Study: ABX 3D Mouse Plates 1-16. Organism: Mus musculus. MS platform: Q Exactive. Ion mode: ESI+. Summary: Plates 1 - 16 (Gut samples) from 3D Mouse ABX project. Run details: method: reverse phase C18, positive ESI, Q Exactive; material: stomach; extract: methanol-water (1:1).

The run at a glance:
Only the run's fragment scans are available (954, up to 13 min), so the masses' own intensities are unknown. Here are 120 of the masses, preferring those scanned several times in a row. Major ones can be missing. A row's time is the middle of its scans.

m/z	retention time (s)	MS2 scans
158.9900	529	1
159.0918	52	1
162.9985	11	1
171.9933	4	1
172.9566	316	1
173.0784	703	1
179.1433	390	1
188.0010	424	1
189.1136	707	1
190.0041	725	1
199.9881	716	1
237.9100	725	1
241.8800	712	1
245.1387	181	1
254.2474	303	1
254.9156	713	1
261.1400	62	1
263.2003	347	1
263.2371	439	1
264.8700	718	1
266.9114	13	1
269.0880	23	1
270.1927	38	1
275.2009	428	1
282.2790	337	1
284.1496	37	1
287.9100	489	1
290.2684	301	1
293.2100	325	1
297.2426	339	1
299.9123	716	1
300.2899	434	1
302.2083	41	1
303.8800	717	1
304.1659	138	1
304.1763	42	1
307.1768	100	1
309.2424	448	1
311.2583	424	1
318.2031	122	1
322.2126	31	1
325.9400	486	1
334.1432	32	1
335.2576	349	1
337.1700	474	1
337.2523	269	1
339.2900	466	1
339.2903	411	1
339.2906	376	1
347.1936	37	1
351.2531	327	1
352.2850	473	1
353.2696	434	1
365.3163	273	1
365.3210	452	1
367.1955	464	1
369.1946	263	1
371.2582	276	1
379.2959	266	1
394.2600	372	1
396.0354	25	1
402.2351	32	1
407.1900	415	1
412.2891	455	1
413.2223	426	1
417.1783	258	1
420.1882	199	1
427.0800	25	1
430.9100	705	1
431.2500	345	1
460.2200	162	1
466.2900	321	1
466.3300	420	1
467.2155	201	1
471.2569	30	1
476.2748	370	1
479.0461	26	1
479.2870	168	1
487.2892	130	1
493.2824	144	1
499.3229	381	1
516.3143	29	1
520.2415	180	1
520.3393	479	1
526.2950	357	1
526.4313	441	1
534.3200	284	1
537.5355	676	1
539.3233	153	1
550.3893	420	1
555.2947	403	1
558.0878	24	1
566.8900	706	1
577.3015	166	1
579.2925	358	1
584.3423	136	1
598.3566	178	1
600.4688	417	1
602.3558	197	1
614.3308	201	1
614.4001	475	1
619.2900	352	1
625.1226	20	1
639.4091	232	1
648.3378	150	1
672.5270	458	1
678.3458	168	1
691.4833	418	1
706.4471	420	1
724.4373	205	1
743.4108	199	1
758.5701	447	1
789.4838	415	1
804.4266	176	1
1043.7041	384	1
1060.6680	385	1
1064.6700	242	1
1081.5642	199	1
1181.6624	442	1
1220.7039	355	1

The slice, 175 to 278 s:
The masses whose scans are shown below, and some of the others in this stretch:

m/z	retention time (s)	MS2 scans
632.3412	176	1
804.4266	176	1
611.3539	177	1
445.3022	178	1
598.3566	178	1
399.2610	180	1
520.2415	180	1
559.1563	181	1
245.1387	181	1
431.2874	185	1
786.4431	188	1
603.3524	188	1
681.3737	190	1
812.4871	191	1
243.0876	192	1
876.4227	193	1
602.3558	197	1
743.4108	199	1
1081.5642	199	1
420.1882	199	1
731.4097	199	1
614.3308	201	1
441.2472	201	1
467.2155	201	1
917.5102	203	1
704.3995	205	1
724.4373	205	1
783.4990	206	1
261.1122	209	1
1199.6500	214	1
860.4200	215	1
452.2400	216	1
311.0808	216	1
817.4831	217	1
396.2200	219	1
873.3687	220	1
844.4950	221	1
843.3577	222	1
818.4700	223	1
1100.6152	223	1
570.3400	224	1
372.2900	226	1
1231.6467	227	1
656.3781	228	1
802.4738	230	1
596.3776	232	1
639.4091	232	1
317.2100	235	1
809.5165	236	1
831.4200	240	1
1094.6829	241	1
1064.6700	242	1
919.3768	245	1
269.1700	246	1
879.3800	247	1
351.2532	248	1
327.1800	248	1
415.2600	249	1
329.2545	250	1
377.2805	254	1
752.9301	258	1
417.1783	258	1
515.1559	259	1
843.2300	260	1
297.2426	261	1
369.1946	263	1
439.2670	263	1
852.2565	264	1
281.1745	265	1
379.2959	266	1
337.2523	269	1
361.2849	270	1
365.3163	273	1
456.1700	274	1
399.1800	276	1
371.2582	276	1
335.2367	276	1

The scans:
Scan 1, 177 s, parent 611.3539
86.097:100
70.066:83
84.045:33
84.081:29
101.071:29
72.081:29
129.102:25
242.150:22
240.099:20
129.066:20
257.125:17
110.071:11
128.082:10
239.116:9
Ion formula probably C27H47N8O8+. Another ion of the same compound would help confirm this.
Fragment ions:
  m/z 70.066 C4H8N+
  m/z 72.081 C4H10N+
  m/z 84.045 C4H6NO+
  m/z 84.081 C5H10N+
  m/z 86.097 C5H12N+
  m/z 101.071 C4H9N2O+
  m/z 110.071 C5H8N3+
  m/z 128.082 C5H10N3O+
  m/z 129.066 C5H9N2O2+
  m/z 129.102 C6H13N2O+
  m/z 242.150 C11H20N3O3+

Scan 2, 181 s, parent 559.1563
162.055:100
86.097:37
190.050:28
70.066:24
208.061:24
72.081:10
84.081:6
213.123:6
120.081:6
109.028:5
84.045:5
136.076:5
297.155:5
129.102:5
Small ions: 120.081 C8H10N+, 86.097 C5H12N+, 84.081 C5H10N+, 72.081 C4H10N+, 70.066 C4H8N+. Possible markers: 86.097 (leucine or isoleucine immonium), 70.066 (proline immonium). Formula candidates: C26H27N2O12+, score 0.24. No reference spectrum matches.

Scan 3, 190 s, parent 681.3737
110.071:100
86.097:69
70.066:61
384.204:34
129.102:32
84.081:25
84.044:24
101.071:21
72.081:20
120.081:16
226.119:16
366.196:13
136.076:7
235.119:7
Small ions: 136.076 C8H10NO+, 129.102 C6H13N2O+, 120.081 C8H10N+, 110.071 C5H8N3+, 101.071 C4H9N2O+, 86.097 C5H12N+, 84.081 C5H10N+, 84.044 C4H6NO+, 72.081 C4H10N+, 70.066 C4H8N+. Possible markers: 120.081 (phenylalanine immonium), 110.071 (histidine immonium), 86.097 (leucine or isoleucine immonium). Formula: undetermined. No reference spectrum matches.

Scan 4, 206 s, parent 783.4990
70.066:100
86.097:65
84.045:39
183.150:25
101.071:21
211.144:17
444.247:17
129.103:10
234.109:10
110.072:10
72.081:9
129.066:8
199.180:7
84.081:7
C42H67N6O8+; most likely C21H33N3O4 as [2M+H]+. No structure assigned. Another ion of the same compound would help confirm this.
Fragment ions:
  m/z 70.066 C4H8N+
  m/z 72.081 C4H10N+
  m/z 84.045 C4H6NO+
  m/z 84.081 C5H10N+
  m/z 86.097 C5H12N+
  m/z 101.071 C4H9N2O+
  m/z 110.072 C5H8N3+
  m/z 129.066 C5H9N2O2+
  m/z 129.103 C6H13N2O+
  m/z 183.150 C10H19N2O+
  m/z 199.180 C11H23N2O+
  m/z 211.144 C11H19N2O2+
  m/z 234.109 C8H16N3O5+
  m/z 444.247 C19H34N5O7+

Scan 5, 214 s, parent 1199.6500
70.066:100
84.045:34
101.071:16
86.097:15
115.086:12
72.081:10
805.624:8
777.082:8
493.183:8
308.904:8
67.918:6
Small ions: 115.086 C5H11N2O+, 101.071 C4H9N2O+, 86.097 C5H12N+, 84.045 C4H6NO+, 72.081 C4H10N+, 70.066 C4H8N+. Possible markers: 84.045 (glutamate or glutamine fragment), 70.066 (proline immonium). Formula: undetermined. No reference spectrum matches.

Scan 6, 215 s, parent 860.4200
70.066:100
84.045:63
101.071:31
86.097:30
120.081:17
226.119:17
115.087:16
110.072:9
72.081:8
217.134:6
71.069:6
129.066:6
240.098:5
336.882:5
Small ions: 129.066 C5H9N2O2+, 120.081 C8H10N+, 115.087 C5H11N2O+, 110.072 C5H8N3+, 101.071 C4H9N2O+, 86.097 C5H12N+, 84.045 C4H6NO+, 72.081 C4H10N+, 70.066 C4H8N+. Possible markers: 120.081 (phenylalanine immonium), 86.097 (leucine or isoleucine immonium), 84.045 (glutamate or glutamine fragment). Formula: undetermined. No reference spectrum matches.

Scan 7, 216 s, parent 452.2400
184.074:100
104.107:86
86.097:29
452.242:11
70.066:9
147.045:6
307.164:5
C20H39NO8P+; most likely C20H38NO8P as [M+H]+. No structure assigned. Likely class: Glycerophospholipids.
Fragment ions:
  m/z 70.066 C4H8N+
  m/z 86.097 C5H12N+
  m/z 104.107 C5H14NO+
  m/z 147.045 C9H7O2+
  m/z 184.074 C5H15NO4P+
  m/z 452.242 C20H39NO8P+ precursor

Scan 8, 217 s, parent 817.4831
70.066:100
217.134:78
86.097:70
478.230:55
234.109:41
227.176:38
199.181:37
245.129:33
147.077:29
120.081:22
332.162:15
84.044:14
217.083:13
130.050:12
Ion formula probably C40H65N8O10+.
Fragment ions:
  m/z 70.066 C4H8N+
  m/z 84.044 C4H6NO+
  m/z 86.097 C5H12N+
  m/z 120.081 C8H10N+
  m/z 130.050 C5H8NO3+
  m/z 147.077 C5H11N2O3+
  m/z 199.181 C11H23N2O+
  m/z 217.134 C13H17N2O+
  m/z 227.176 C12H23N2O2+
  m/z 234.109 C8H16N3O5+
  m/z 245.129 C14H17N2O2+
  m/z 478.230 C22H32N5O7+

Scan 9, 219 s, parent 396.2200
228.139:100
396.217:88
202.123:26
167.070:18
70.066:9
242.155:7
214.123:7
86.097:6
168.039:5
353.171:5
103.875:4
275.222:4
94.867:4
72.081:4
Small ions: 86.097 C5H12N+, 70.066 C4H8N+. Formula candidates: C21H34NO4S+, score 0.50. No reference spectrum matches.

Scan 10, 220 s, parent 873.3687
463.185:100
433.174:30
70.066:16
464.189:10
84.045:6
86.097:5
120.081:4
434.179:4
Small ions: 86.097 C5H12N+, 84.045 C4H6NO+, 70.066 C4H8N+. Possible markers: 70.066 (proline immonium). Formula: undetermined. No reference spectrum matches.

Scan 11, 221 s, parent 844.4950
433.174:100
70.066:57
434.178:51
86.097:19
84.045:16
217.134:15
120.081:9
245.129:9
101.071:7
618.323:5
C41H66N9O10+; most likely C41H65N9O10 as [M+H]+. No structure assigned. Likely class: Polypeptides. This scan alone may not settle the call.
Fragment ions:
  m/z 70.066 C4H8N+
  m/z 84.045 C4H6NO+
  m/z 86.097 C5H12N+
  m/z 101.071 C4H9N2O+
  m/z 120.081 C8H10N+
  m/z 217.134 C13H17N2O+
  m/z 245.129 C14H17N2O2+

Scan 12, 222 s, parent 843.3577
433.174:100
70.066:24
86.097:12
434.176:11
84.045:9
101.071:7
Ion formula probably C46H52N4NaO10+.
Fragment ions:
  m/z 70.066 C4H8N+
  m/z 84.045 C4H6NO+
  m/z 86.097 C5H12N+
  m/z 101.071 C4H9N2O+

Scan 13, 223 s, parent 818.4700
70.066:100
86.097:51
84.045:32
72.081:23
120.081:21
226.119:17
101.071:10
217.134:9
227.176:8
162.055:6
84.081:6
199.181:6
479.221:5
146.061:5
Small ions: 120.081 C8H10N+, 101.071 C4H9N2O+, 86.097 C5H12N+, 84.081 C5H10N+, 84.045 C4H6NO+, 72.081 C4H10N+, 70.066 C4H8N+. Possible markers: 120.081 (phenylalanine immonium), 86.097 (leucine or isoleucine immonium), 84.045 (glutamate or glutamine fragment). Formula: undetermined. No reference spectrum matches.

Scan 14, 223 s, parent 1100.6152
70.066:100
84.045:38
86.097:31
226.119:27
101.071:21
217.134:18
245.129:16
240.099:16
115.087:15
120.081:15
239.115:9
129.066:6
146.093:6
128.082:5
Ion formula probably C56H82N11O12+. Another ion of the same compound would help confirm this.
Fragment ions:
  m/z 70.066 C4H8N+
  m/z 84.045 C4H6NO+
  m/z 86.097 C5H12N+
  m/z 101.071 C4H9N2O+
  m/z 115.087 C5H11N2O+
  m/z 120.081 C8H10N+
  m/z 128.082 C5H10N3O+
  m/z 129.066 C5H9N2O2+
  m/z 146.093 C5H12N3O2+
  m/z 217.134 C13H17N2O+
  m/z 226.119 C10H16N3O3+
  m/z 239.115 C10H15N4O3+
  m/z 245.129 C14H17N2O2+

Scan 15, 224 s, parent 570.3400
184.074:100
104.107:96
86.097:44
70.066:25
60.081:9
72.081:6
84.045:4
Tentatively the lipid LPC 18:1;O3 (C26H52NO10P, [M+H]+).
Fragment ions:
  m/z 60.081 C3H10N+
  m/z 70.066 C4H8N+
  m/z 72.081 C4H10N+
  m/z 84.045 C4H6NO+
  m/z 86.097 C5H12N+
  m/z 104.107 C5H14NO+
  m/z 184.074 C5H15NO4P+

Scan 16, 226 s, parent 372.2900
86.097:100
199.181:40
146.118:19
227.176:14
Ion formula probably C24H38NO2+. Another ion of the same compound would help confirm this.
Fragment ions:
  m/z 86.097 C5H12N+
  m/z 146.118 C7H16NO2+

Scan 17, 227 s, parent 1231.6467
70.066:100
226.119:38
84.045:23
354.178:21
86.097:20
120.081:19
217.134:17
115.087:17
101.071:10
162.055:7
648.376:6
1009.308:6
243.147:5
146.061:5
Small ions: 120.081 C8H10N+, 115.087 C5H11N2O+, 101.071 C4H9N2O+, 86.097 C5H12N+, 84.045 C4H6NO+, 70.066 C4H8N+. Possible markers: 120.081 (phenylalanine immonium), 86.097 (leucine or isoleucine immonium), 84.045 (glutamate or glutamine fragment). Formula: undetermined. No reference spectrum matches.

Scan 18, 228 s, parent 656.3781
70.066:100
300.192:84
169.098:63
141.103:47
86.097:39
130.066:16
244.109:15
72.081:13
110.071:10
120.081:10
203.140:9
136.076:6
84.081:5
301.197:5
Ion formula probably C33H50N7O7+.
Fragment ions:
  m/z 70.066 C4H8N+
  m/z 72.081 C4H10N+
  m/z 84.081 C5H10N+
  m/z 86.097 C5H12N+
  m/z 110.071 C5H8N3+
  m/z 120.081 C8H10N+
  m/z 130.066 C9H8N+
  m/z 136.076 C8H10NO+
  m/z 141.103 C7H13N2O+
  m/z 169.098 C8H13N2O2+
  m/z 203.140 C9H19N2O3+
  m/z 244.109 C13H14N3O2+
  m/z 300.192 C14H26N3O4+

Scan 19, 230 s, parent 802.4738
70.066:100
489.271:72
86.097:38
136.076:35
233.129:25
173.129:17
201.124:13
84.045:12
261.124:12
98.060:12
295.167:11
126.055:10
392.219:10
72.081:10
Ion formula probably C40H64N7O10+.
Fragment ions:
  m/z 70.066 C4H8N+
  m/z 72.081 C4H10N+
  m/z 84.045 C4H6NO+
  m/z 86.097 C5H12N+
  m/z 98.060 C5H8NO+
  m/z 126.055 C6H8NO2+
  m/z 136.076 C8H10NO+
  m/z 173.129 C8H17N2O2+
  m/z 201.124 C9H17N2O3+
  m/z 233.129 C13H17N2O2+
  m/z 261.124 C14H17N2O3+

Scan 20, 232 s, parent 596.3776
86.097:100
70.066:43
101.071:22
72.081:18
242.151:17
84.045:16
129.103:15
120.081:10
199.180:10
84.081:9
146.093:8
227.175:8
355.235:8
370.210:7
Small ions: 129.103 C6H13N2O+, 120.081 C8H10N+, 101.071 C4H9N2O+, 86.097 C5H12N+, 84.081 C5H10N+, 84.045 C4H6NO+, 72.081 C4H10N+, 70.066 C4H8N+. Possible markers: 86.097 (leucine or isoleucine immonium), 84.045 (glutamate or glutamine fragment), 70.066 (proline immonium). Formula: undetermined. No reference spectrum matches.

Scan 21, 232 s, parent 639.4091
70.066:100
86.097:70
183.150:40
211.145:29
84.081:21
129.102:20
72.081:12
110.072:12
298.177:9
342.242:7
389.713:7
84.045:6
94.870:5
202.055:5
C31H55N6O8+; most likely C31H54N6O8 as [M+H]+. No structure assigned. Likely class: Polypeptides.
Fragment ions:
  m/z 70.066 C4H8N+
  m/z 72.081 C4H10N+
  m/z 84.045 C4H6NO+
  m/z 84.081 C5H10N+
  m/z 86.097 C5H12N+
  m/z 110.072 C5H8N3+
  m/z 129.102 C6H13N2O+
  m/z 183.150 C10H19N2O+
  m/z 211.145 C11H19N2O2+
  m/z 298.177 C14H24N3O4+

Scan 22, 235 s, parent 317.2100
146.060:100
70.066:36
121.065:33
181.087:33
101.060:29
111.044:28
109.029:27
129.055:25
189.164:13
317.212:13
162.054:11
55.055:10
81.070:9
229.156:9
Small ions: 129.055 C6H9O3+, 111.044 C6H7O2+, 109.029 C6H5O2+, 81.070 C6H9+, 70.066 C4H8N+, 55.055 C4H7+. Possible markers: 70.066 (proline immonium). Formula: undetermined. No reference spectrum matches.

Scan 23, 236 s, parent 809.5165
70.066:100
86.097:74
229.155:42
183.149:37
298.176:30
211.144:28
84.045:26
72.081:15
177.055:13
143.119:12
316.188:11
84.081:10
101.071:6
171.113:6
Tentatively CCC(C)C(NC(=O)C(N)CO)C(=O)NC(C(=O)N1CCCC1C(=O)NCC(=O)NC(CC(C)C)C(=O)N1CCCC1C(=O)NC(CC(C)C)C(=O)O)C(C)CC or a related isomer (C39H68N8O10, [M+H]+).
Fragment ions:
  m/z 70.066 C4H8N+
  m/z 72.081 C4H10N+
  m/z 84.045 C4H6NO+
  m/z 84.081 C5H10N+
  m/z 86.097 C5H12N+
  m/z 101.071 C4H9N2O+
  m/z 143.119 C7H15N2O+
  m/z 171.113 C8H15N2O2+
  m/z 177.055 C10H9O3+
  m/z 183.149 C10H19N2O+
  m/z 211.144 C11H19N2O2+
  m/z 229.155 C11H21N2O3+
  m/z 298.176 C14H24N3O4+

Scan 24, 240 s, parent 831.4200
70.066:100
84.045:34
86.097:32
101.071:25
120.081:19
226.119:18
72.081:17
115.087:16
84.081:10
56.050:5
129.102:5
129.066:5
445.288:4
Small ions: 120.081 C8H10N+, 115.087 C5H11N2O+, 101.071 C4H9N2O+, 86.097 C5H12N+, 84.081 C5H10N+, 84.045 C4H6NO+, 72.081 C4H10N+, 70.066 C4H8N+. Possible markers: 120.081 (phenylalanine immonium), 86.097 (leucine or isoleucine immonium), 84.045 (glutamate or glutamine fragment). Formula: undetermined. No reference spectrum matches.

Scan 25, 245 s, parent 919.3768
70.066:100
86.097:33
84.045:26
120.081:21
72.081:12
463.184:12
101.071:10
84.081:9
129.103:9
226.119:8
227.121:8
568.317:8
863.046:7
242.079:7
Small ions: 129.103 C6H13N2O+, 120.081 C8H10N+, 101.071 C4H9N2O+, 86.097 C5H12N+, 84.081 C5H10N+, 84.045 C4H6NO+, 72.081 C4H10N+, 70.066 C4H8N+. Possible markers: 120.081 (phenylalanine immonium), 86.097 (leucine or isoleucine immonium), 84.045 (glutamate or glutamine fragment). Formula: undetermined. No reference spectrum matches.

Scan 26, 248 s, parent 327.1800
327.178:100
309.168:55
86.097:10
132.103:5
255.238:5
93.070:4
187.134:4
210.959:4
Small ions: 132.103 C6H14NO2+, 93.070 C7H9+, 86.097 C5H12N+. Possible markers: 86.097 (leucine or isoleucine immonium). Formula: undetermined. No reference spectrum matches.

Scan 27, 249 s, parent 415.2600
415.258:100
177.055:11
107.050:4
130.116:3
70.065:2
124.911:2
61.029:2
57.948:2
Small ions: 107.050 C7H7O+, 70.065 C4H8N+, 61.029 C2H5O2+. Possible markers: 70.065 (proline immonium). Formula: undetermined. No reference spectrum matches.

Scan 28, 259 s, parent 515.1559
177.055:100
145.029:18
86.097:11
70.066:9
Small ions: 86.097 C5H12N+, 70.066 C4H8N+. Formula: undetermined. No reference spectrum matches.

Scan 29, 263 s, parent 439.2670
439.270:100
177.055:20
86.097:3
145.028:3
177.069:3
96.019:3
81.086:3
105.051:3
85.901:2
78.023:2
Small ions: 96.019 C3H2N3O+, 86.097 C5H12N+. Possible markers: 86.097 (leucine or isoleucine immonium). Formula: undetermined. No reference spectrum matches.

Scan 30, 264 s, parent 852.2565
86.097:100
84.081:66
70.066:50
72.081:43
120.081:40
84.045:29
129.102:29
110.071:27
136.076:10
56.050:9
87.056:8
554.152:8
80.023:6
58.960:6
Small ions: 136.076 C8H10NO+, 129.102 C6H13N2O+, 120.081 C8H10N+, 110.071 C5H8N3+, 87.056 C3H7N2O+, 86.097 C5H12N+, 84.081 C5H10N+, 84.045 C4H6NO+, 72.081 C4H10N+, 70.066 C4H8N+, 56.050 C3H6N+. Possible markers: 120.081 (phenylalanine immonium), 110.071 (histidine immonium), 86.097 (leucine or isoleucine immonium). Formula: undetermined. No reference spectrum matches.

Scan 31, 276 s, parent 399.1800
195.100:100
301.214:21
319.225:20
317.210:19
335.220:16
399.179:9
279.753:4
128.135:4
C18H32NaO6S+; most likely C18H32O6S as [M+Na]+. No structure assigned. This scan alone may not settle the call.
Fragment ions:
  m/z 195.100 C9H16NaO3+
  m/z 301.214 C18H30NaO2+ (H2O4S lost)
  m/z 317.210 C18H30NaO3+ (H2O3S lost)
  m/z 319.225 C18H32NaO3+ (SO3 lost)
  m/z 335.220 C18H32NaO4+ (O2S lost)
  m/z 399.179 C18H32NaO6S+ precursor

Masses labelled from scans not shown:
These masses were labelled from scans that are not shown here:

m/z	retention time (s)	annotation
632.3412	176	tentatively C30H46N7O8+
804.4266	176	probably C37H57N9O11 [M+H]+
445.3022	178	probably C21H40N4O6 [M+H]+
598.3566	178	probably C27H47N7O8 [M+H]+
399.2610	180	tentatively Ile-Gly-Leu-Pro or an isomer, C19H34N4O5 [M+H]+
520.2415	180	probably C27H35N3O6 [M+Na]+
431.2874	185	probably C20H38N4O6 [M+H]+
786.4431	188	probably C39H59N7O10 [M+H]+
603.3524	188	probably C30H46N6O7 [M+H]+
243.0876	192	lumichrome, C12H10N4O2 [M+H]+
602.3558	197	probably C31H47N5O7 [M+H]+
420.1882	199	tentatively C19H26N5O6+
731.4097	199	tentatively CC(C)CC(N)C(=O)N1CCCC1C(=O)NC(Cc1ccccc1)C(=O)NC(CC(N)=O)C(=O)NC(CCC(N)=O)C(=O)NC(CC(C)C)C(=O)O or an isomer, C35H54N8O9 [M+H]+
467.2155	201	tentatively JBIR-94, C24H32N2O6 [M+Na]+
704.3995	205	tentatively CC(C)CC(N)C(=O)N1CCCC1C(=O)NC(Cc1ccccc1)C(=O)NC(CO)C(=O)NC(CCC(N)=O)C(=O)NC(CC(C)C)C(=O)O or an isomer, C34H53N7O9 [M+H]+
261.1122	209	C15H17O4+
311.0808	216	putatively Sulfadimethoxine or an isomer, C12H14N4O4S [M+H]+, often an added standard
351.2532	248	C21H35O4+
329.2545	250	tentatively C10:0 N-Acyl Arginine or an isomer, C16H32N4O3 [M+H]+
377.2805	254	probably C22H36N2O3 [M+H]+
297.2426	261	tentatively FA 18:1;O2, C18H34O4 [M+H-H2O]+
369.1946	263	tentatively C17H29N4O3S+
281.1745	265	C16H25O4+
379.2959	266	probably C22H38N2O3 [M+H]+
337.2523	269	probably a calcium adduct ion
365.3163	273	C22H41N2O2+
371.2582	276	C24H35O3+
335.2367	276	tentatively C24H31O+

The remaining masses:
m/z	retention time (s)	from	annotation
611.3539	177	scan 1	tentatively C27H47N8O8+
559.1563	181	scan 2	not assigned
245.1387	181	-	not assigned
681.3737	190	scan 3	not assigned
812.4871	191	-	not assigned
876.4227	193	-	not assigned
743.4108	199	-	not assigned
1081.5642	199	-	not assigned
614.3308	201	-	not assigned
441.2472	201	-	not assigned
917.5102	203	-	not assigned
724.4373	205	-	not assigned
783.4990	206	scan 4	probably C21H33N3O4 [2M+H]+
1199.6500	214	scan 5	not assigned
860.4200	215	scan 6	not assigned
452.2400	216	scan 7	probably C20H38NO8P [M+H]+
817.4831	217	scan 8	tentatively C40H65N8O10+
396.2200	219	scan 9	not assigned
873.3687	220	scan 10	not assigned
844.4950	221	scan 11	probably C41H65N9O10 [M+H]+
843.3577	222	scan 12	tentatively C46H52N4NaO10+
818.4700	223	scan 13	not assigned
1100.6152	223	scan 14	tentatively C56H82N11O12+
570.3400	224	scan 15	tentatively LPC 18:1;O3, C26H52NO10P [M+H]+
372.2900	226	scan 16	tentatively C24H38NO2+
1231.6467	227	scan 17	not assigned
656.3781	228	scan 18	tentatively C33H50N7O7+
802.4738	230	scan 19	tentatively C40H64N7O10+
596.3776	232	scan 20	not assigned
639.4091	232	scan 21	probably C31H54N6O8 [M+H]+
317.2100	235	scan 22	not assigned
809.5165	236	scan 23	tentatively CCC(C)C(NC(=O)C(N)CO)C(=O)NC(C(=O)N1CCCC1C(=O)NCC(=O)NC(CC(C)C)C(=O)N1CCCC1C(=O)NC(CC(C)C)C(=O)O)C(C)CC or an isomer, C39H68N8O10 [M+H]+
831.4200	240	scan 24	not assigned
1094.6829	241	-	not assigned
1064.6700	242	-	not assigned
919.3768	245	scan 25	not assigned
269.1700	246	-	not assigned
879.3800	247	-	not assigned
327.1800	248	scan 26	not assigned
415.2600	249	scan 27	not assigned
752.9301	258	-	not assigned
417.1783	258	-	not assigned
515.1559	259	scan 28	not assigned
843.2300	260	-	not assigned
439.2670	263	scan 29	not assigned
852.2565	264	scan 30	not assigned
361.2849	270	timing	probably [M+H-H2O]+ of the molecule that gives 379.2959 (C22H38N2O3)
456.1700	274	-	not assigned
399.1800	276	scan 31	probably C18H32O6S [M+Na]+

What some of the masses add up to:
- At 266 s, 2 masses probably come from one molecule, C22H38N2O3: 379.2959 [M+H]+ and 361.2849 [M+H-H2O]+.